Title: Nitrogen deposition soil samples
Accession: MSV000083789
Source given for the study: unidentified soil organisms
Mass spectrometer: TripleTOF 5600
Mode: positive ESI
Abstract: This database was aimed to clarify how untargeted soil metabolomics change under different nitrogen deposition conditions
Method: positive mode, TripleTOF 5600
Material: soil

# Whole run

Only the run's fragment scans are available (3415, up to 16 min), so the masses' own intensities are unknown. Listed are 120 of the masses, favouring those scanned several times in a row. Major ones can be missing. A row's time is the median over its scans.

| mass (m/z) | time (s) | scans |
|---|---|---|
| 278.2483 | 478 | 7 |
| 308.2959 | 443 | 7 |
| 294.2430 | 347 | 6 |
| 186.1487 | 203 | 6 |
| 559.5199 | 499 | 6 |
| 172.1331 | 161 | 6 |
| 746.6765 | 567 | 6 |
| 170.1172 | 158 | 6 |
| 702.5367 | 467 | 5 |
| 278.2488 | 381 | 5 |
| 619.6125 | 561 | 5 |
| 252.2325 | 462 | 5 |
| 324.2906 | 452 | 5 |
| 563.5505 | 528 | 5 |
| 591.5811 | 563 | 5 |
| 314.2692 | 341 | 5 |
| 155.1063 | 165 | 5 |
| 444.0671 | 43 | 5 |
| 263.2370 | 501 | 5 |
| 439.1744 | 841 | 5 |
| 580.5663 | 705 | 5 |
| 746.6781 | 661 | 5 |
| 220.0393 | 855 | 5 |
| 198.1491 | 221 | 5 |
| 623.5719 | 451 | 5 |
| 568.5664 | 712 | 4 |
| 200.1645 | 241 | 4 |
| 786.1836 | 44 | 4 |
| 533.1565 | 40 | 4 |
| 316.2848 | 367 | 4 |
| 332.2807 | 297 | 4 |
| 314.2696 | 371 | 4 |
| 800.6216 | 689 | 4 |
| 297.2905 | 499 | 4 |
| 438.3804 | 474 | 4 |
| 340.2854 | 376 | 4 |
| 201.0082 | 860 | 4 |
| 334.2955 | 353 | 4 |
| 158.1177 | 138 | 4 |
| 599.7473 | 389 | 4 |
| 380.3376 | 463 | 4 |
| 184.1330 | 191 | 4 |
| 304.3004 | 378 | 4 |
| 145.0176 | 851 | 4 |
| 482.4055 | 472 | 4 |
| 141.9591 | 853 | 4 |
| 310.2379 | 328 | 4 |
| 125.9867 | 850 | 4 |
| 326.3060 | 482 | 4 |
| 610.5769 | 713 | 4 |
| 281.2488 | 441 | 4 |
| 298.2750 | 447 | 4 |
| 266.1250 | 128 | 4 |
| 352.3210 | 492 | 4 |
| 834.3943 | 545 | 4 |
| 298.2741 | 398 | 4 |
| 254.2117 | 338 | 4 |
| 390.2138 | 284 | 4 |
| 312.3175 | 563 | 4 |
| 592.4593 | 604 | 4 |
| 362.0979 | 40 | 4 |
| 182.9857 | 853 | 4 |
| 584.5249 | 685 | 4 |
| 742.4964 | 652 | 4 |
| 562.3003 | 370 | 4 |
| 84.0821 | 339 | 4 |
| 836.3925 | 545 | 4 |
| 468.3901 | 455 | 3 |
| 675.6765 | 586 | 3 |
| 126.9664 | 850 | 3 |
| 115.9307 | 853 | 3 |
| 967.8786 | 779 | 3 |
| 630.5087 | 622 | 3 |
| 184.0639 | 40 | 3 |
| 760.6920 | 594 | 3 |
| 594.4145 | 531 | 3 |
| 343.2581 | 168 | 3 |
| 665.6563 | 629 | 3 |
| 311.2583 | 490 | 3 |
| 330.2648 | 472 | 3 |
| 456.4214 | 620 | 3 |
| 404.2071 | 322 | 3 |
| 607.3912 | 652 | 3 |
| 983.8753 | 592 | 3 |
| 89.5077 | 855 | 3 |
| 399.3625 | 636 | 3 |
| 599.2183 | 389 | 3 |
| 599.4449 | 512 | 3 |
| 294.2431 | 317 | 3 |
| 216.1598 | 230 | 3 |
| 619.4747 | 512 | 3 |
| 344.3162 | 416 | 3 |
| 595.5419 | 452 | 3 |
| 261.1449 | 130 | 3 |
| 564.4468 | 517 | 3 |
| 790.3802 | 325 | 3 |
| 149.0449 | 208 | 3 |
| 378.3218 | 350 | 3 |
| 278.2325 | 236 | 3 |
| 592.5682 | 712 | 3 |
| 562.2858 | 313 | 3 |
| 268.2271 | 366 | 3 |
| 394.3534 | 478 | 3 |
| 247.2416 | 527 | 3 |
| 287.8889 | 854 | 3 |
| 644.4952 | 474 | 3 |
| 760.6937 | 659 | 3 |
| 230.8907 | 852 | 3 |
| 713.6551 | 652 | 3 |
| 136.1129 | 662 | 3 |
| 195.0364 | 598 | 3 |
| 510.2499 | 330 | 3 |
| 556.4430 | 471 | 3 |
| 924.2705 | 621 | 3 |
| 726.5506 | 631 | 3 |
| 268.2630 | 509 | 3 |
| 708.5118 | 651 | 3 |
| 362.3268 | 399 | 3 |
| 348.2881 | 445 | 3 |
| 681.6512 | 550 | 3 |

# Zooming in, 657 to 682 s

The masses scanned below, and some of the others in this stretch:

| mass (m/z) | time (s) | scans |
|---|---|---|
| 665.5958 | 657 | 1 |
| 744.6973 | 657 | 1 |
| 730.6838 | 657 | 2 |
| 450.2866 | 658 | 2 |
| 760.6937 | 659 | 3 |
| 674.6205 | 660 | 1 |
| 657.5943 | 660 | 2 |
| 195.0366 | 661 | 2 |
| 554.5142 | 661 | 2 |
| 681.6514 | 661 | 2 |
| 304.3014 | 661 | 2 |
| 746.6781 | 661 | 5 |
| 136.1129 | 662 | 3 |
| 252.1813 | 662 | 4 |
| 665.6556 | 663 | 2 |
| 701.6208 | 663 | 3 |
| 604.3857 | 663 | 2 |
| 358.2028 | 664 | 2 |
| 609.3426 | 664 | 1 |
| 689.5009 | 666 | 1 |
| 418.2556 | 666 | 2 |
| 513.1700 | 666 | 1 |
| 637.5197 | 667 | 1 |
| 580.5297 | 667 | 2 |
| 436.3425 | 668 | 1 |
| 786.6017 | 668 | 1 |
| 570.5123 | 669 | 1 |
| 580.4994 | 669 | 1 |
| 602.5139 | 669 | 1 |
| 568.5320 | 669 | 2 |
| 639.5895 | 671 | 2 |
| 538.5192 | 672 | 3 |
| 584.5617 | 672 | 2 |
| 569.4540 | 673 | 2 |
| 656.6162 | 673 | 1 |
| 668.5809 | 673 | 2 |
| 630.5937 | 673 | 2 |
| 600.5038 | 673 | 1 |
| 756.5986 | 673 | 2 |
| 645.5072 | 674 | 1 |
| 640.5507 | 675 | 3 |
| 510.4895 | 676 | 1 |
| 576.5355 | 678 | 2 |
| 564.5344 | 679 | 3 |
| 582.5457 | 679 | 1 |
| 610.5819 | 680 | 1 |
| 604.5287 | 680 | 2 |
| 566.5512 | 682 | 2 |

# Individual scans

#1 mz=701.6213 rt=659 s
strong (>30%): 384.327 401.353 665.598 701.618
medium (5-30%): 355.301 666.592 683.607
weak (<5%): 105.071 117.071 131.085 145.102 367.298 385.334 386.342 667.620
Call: Tentatively CCCCCCC(O)CCCCCCCCCCC(=O)NCc1cccc(CNC(=O)CCCCCCCCCCC(O)CCCCCC)c1 or a related isomer (C44H80N2O4, [M+H]+). Confidence 0.55.
Assigned peaks:
  m/z 701.618 C44H81N2O4+ (precursor)
  m/z 683.607 C44H79N2O3+ (loss of H2O)
  m/z 665.598 C44H77N2O2+ (loss of 2 H2O)
  m/z 401.353 C26H45N2O+
  m/z 384.327 C26H42NO+
  m/z 355.301 C25H39O+

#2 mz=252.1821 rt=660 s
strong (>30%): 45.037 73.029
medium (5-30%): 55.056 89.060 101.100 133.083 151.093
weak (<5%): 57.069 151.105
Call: Tentative composition C11H26NO5+. Another ion of the same compound would help confirm this. Confidence 0.83.
Assigned peaks:
  m/z 89.060 C4H9O2+
  m/z 73.029 C3H5O2+
  m/z 57.069 C4H9+

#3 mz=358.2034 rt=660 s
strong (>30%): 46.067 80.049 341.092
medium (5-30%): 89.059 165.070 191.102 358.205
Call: Tentative composition C21H28NO4+. Confidence 0.52.
Chance of each structure for C21H27NO4 [M+H]+:
  11% CCCC(CC(=O)CC(=O)CCc1ccc(O)c(OC)c1)c1cc[nH]c1
  89% not listed
Assigned peaks:
  m/z 358.205 C21H28NO4+ (precursor)
  m/z 165.070 C13H9+
  m/z 80.049 C5H6N+

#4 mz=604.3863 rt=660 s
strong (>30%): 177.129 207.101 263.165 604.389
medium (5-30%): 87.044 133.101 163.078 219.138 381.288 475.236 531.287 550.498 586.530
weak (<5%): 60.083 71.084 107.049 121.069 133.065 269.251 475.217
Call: Cc1cc(CCC(=O)OCCOCCOCCOC(=O)CCc2cc(C)c(O)c(C(C)(C)C)c2)cc(C(C)(C)C)c1O or a close isomer (C34H50O8, [M+NH4]+). Confidence 0.95.
Chance of each structure for C34H50O8 [M+NH4]+:
  40% Cc1cc(CCC(=O)OCCOCCOCCOC(=O)CCc2cc(C)c(O)c(C(C)(C)C)c2)cc(C(C)(C)C)c1O
  5% Cc1cc(O)c(C(C)(C)C)cc1CCC(=O)OCCOCCOCCOC(=O)CCc1cc(C(C)(C)C)c(O)cc1C
  55% not listed
Assigned peaks:
  m/z 604.389 C34H54NO8+ (precursor)
  m/z 475.236 C26H35O8+
  m/z 381.288 C19H41O7+
  m/z 263.165 C16H23O3+
  m/z 219.138 C14H19O2+
  m/z 207.101 C12H15O3+
  m/z 177.129 C12H17O+
  m/z 133.101 C10H13+
  m/z 87.044 C4H7O2+

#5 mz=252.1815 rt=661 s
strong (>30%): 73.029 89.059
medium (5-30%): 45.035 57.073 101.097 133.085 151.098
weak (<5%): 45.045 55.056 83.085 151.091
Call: [M+NH4]+ of C11H22O5; best candidate, uncertain: 2-[2-(2-butoxyethoxy)ethoxy]ethyl formate, CCCCOCCOCCOCCOC=O. Confidence 0.53.
Chance of each structure for C11H22O5 [M+NH4]+:
  53% 2-[2-(2-butoxyethoxy)ethoxy]ethyl formate, CCCCOCCOCCOCCOC=O
  47% not listed
Assigned peaks:
  m/z 151.098 C6H15O4+
  m/z 101.097 C6H13O+
  m/z 89.059 C4H9O2+
  m/z 73.029 C3H5O2+
  m/z 45.035 C2H5O+

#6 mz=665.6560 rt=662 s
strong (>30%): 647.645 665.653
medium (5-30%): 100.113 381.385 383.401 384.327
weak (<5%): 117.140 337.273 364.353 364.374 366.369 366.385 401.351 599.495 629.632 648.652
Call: Likely formula C42H84N2O3 ([M+H]+, ion C42H85N2O3+). Confidence 1.00. Class: Fatty Acyls.
Chance of each structure for C42H84N2O3 [M+H]+:
  16% CCCCCCCCCCCCCCCCCC(=O)NCCCCCCNC(=O)CCCCCCCCCCC(O)CCCCCC (in silico)
  4% CCCCCCCCCCCCCCCCCC(=O)NCCCCCCNC(=O)CC(O)CCCCCCCCCCCCCCC (in silico)
  80% not listed
Assigned peaks:
  m/z 665.653 C42H85N2O3+ (precursor)
  m/z 647.645 C42H83N2O2+ (loss of H2O)
  m/z 383.401 C24H51N2O+
  m/z 381.385 C24H49N2O+
  m/z 100.113 C6H14N+

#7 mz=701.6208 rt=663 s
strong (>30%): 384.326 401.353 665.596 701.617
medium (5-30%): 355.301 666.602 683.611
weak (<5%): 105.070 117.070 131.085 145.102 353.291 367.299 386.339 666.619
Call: Tentatively CCCCCCC(O)CCCCCCCCCCC(=O)NCc1cccc(CNC(=O)CCCCCCCCCCC(O)CCCCCC)c1 or a related isomer (C44H80N2O4, [M+H]+). Confidence 0.55.
Assigned peaks:
  m/z 701.617 C44H81N2O4+ (precursor)
  m/z 683.611 C44H79N2O3+ (loss of H2O)
  m/z 665.596 C44H77N2O2+ (loss of 2 H2O)
  m/z 401.353 C26H45N2O+
  m/z 384.326 C26H42NO+
  m/z 355.301 C25H39O+

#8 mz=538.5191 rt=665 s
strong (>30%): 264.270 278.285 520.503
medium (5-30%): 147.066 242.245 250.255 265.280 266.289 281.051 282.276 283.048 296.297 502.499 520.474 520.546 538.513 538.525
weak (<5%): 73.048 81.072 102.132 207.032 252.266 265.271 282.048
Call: A weak lead: Cer 34:1;O2, C34H67NO3, [M+H]+. Confidence 0.58.
Assigned peaks:
  m/z 538.525 C34H68NO3+ (precursor)
  m/z 502.499 C34H64NO+ (loss of 2 H2O)
  m/z 296.297 C19H38NO+
  m/z 278.285 C19H36N+
  m/z 264.270 C18H34N+
  m/z 250.255 C17H32N+

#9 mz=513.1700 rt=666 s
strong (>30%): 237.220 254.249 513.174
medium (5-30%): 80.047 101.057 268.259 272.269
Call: Ion formula C29H30KO6+; adduct and structure open. Another ion of the same compound would help confirm this.

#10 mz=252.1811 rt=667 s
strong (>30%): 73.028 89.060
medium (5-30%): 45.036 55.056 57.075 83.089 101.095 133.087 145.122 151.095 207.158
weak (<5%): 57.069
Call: [M+NH4]+ of C11H22O5; best candidate, uncertain: 2-[2-(2-butoxyethoxy)ethoxy]ethyl formate, CCCCOCCOCCOCCOC=O. Confidence 0.53.
Chance of each structure for C11H22O5 [M+NH4]+:
  53% 2-[2-(2-butoxyethoxy)ethoxy]ethyl formate, CCCCOCCOCCOCCOC=O
  47% not listed
Assigned peaks:
  m/z 207.158 C10H23O4+ (loss of CH3NO)
  m/z 145.122 C8H17O2+
  m/z 133.087 C6H13O3+
  m/z 101.095 C6H13O+
  m/z 89.060 C4H9O2+
  m/z 73.028 C3H5O2+

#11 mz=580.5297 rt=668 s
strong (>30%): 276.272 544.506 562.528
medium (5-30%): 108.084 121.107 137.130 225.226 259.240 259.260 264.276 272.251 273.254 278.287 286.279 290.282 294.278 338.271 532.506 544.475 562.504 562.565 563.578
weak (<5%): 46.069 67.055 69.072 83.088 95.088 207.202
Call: Tentative composition C36H70NO4+. A better scan would help confirm this. Confidence 0.88.
Assigned peaks:
  m/z 544.506 C36H66NO2+ (loss of 2 H2O)
  m/z 532.506 C35H66NO2+ (loss of CH4O2)
  m/z 338.271 C20H36NO3+
  m/z 294.278 C19H36NO+
  m/z 278.287 C19H36N+
  m/z 276.272 C19H34N+
  m/z 67.055 C5H7+

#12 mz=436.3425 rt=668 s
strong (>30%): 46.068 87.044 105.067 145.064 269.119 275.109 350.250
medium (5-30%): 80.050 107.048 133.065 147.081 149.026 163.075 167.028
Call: Small ions: 87.044 C4H7O2+, 80.050 C5H6N+.

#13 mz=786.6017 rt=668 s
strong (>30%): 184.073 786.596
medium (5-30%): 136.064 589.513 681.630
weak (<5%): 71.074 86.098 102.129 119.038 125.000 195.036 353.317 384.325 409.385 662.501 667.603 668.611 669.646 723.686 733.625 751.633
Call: PC 36:2, C44H84NO8P, [M+H]+; phosphatidylcholine by its class-specific fragments. Only the total of carbons and double bonds is known.
Assigned peaks:
  m/z 786.596 C44H85NO8P+ (precursor)
  m/z 669.646 C42H85O5+
  m/z 668.611 C41H83NO3P+
  m/z 409.385 C30H49+
  m/z 184.073 C5H15NO4P+
  m/z 102.129 C6H16N+

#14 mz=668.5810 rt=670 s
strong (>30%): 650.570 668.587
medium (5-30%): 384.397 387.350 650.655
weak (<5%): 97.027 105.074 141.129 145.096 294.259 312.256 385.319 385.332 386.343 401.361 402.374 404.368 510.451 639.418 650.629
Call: Ion C40H78NO6+; neutral C40H77NO6, RDBE 3; structure open.
Assigned peaks:
  m/z 668.587 C40H78NO6+ (precursor)
  m/z 650.570 C40H76NO5+ (loss of H2O)
  m/z 401.361 C24H49O4+
  m/z 387.350 C23H47O4+

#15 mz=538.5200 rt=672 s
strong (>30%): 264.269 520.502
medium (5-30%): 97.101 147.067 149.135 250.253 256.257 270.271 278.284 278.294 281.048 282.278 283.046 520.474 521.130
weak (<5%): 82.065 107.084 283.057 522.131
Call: Cer 18:1;O2/16:0, C34H67NO3, [M+H]+; ceramide by its class-specific fragments. Double-bond positions are not determined.
Assigned peaks:
  m/z 282.278 C18H36NO+
  m/z 278.284 C19H36N+
  m/z 264.269 C18H34N+
  m/z 250.253 C17H32N+
  m/z 97.101 C7H13+

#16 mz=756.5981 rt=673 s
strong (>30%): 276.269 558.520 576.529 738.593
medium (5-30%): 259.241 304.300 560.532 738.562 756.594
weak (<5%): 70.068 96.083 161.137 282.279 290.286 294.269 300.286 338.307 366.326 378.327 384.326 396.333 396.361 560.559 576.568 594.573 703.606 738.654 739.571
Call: Likely formula C43H81NO9 ([M+H]+, ion C43H82NO9+). Confidence 0.96.
Assigned peaks:
  m/z 756.594 C43H82NO9+ (precursor)
  m/z 738.593 C43H80NO8+ (loss of H2O)
  m/z 384.326 C26H42NO+
  m/z 338.307 C21H40NO2+
  m/z 304.300 C21H38N+
  m/z 276.269 C19H34N+
  m/z 259.241 C19H31+

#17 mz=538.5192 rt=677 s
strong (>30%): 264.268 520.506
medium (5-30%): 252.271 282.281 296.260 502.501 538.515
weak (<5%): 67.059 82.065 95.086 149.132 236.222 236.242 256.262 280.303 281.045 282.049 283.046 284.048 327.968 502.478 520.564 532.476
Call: Fragments are those of a ceramide. Mass fits Cer 18:1;O2/16:0, C34H67NO3, as [M+H]+. Double-bond positions are not determined.
Assigned peaks:
  m/z 538.515 C34H68NO3+ (precursor)
  m/z 520.506 C34H66NO2+ (loss of H2O)
  m/z 502.501 C34H64NO+ (loss of 2 H2O)
  m/z 296.260 C18H34NO2+
  m/z 282.281 C18H36NO+
  m/z 264.268 C18H34N+
  m/z 252.271 C17H34N+

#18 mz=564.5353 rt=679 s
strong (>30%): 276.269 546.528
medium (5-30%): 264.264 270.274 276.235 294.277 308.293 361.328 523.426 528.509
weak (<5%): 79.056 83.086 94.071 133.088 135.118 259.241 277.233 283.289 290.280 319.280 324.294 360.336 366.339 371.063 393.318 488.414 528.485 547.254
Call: Likely formula C36H69NO3 ([M+H]+, ion C36H70NO3+). Confidence 0.93.
Assigned peaks:
  m/z 546.528 C36H68NO2+ (loss of H2O)
  m/z 294.277 C19H36NO+
  m/z 276.269 C19H34N+
  m/z 276.235 C18H30NO+
  m/z 259.241 C19H31+

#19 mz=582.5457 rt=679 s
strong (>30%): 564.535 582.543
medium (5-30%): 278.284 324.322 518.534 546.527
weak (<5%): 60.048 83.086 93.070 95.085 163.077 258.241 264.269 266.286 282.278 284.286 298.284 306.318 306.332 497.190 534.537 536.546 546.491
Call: Likely formula C36H71NO4 ([M+H]+, ion C36H72NO4+). Confidence 0.97.
Assigned peaks:
  m/z 582.543 C36H72NO4+ (precursor)
  m/z 564.535 C36H70NO3+ (loss of H2O)
  m/z 546.527 C36H68NO2+ (loss of 2 H2O)
  m/z 536.546 C35H70NO2+ (loss of CH2O2)
  m/z 518.534 C35H68NO+ (loss of CH2O2 + H2O)
  m/z 278.284 C19H36N+

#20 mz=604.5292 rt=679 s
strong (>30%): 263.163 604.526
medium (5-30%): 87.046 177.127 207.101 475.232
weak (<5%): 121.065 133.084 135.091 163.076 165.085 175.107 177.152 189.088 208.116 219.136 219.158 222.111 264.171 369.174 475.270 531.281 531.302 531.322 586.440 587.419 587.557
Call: Comes out with scan 19, and together they fit one molecule, C36H71NO4, as [M+H]+ there and [M+Na]+ here. Likely the lipid Cer 36:1;O3 (C36H71NO4, [M+Na]+). Another ion of the same compound would help confirm this. Confidence 0.89.
Assigned peaks:
  m/z 604.526 C36H71NNaO4+ (precursor)
  m/z 219.136 C12H20NaO2+
  m/z 177.127 C12H17O+
  m/z 163.076 C10H11O2+
  m/z 121.065 C8H9O+
  m/z 87.046 C4H7O2+

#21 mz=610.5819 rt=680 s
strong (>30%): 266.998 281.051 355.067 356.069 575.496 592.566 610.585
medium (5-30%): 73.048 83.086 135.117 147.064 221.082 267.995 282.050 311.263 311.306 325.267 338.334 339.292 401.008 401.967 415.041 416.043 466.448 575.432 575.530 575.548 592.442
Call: Losses from the precursor: H2O + NH3 to 575.548. Small ions: 83.086 C6H11+.

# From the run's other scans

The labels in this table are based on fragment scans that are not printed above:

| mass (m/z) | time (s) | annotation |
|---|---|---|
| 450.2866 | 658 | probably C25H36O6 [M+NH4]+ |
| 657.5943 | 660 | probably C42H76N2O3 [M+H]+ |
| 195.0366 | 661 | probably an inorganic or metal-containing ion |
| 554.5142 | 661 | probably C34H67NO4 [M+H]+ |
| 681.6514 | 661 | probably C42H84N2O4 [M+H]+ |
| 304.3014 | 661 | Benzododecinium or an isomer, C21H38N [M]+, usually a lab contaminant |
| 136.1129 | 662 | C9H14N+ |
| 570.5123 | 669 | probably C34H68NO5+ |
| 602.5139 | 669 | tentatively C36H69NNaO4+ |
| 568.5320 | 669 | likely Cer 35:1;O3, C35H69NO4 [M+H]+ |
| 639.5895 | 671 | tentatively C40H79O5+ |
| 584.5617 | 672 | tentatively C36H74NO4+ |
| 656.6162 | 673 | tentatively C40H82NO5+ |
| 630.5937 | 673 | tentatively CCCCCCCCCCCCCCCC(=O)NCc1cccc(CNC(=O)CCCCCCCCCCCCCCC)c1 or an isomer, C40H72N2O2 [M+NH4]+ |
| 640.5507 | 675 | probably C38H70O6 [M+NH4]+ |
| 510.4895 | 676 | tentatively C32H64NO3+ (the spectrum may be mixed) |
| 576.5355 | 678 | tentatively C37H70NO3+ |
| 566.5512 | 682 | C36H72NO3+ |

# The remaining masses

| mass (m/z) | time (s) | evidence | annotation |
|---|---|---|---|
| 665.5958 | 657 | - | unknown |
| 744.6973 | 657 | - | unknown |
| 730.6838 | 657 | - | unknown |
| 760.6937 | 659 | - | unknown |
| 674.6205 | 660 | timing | probably [M+NH4]+ of the molecule that gives 657.5943 (C42H76N2O3) |
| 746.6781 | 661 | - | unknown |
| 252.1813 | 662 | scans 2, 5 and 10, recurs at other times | tentatively 2-[2-(2-butoxyethoxy)ethoxy]ethyl formate, C11H22O5 [M+NH4]+, usually a lab contaminant (perhaps background, or a peak's tail) |
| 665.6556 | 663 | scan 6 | probably C42H84N2O3 [M+H]+ |
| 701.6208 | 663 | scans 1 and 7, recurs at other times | tentatively CCCCCCC(O)CCCCCCCCCCC(=O)NCc1cccc(CNC(=O)CCCCCCCCCCC(O)CCCCCC)c1 or an isomer, C44H80N2O4 [M+H]+, usually a lab contaminant (perhaps background, or a peak's tail) |
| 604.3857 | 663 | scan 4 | Cc1cc(CCC(=O)OCCOCCOCCOC(=O)CCc2cc(C)c(O)c(C(C)(C)C)c2)cc(C(C)(C)C)c1O or an isomer, C34H50O8 [M+NH4]+, usually a lab contaminant |
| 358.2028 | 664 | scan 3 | tentatively C21H28NO4+ |
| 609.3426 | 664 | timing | probably [M+Na]+ of the molecule that gives 604.3857 (C34H50O8), usually a lab contaminant |
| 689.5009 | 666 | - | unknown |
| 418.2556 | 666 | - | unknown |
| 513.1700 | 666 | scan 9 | probably C29H30KO6+ |
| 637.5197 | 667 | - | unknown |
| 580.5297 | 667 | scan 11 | tentatively C36H70NO4+ |
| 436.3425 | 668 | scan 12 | unknown |
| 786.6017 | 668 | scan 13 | PC 36:2, C44H84NO8P [M+H]+ |
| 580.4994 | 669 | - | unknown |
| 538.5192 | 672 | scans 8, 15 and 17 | Cer 18:1;O2/16:0, C34H67NO3 [M+H]+ |
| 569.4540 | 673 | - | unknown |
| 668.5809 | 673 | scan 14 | C40H78NO6+ |
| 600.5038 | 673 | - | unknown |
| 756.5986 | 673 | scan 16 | probably C43H81NO9 [M+H]+ |
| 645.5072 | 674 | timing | probably [M+Na]+ of the molecule that gives 640.5507 (C38H70O6) |
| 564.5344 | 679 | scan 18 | probably C36H69NO3 [M+H]+ |
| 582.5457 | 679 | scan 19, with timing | probably [M+H]+ of the molecule that gives 604.5287 (likely Cer 36:1;O3) |
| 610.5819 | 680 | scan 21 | unknown |
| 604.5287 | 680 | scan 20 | likely Cer 36:1;O3, C36H71NO4 [M+Na]+ |

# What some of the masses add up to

- At 660 s, 2 masses probably come from one molecule, C42H76N2O3: 657.5943 [M+H]+ and 674.6205 [M+NH4]+.
- At 663 s, 2 masses probably come from one molecule, Cc1cc(CCC(=O)OCCOCCOCCOC(=O)CCc2cc(C)c(O)c(C(C)(C)C)c2)cc(C(C)(C)C)c1O or an isomer (C34H50O8), usually a lab contaminant: 604.3857 [M+NH4]+ and 609.3426 [M+Na]+.
- At 675 s, 2 masses probably come from one molecule, C38H70O6: 640.5507 [M+NH4]+ and 645.5072 [M+Na]+.
- At 680 s, 2 masses probably come from one molecule, likely Cer 36:1;O3 (C36H71NO4): 604.5287 [M+Na]+ and 582.5457 [M+H]+.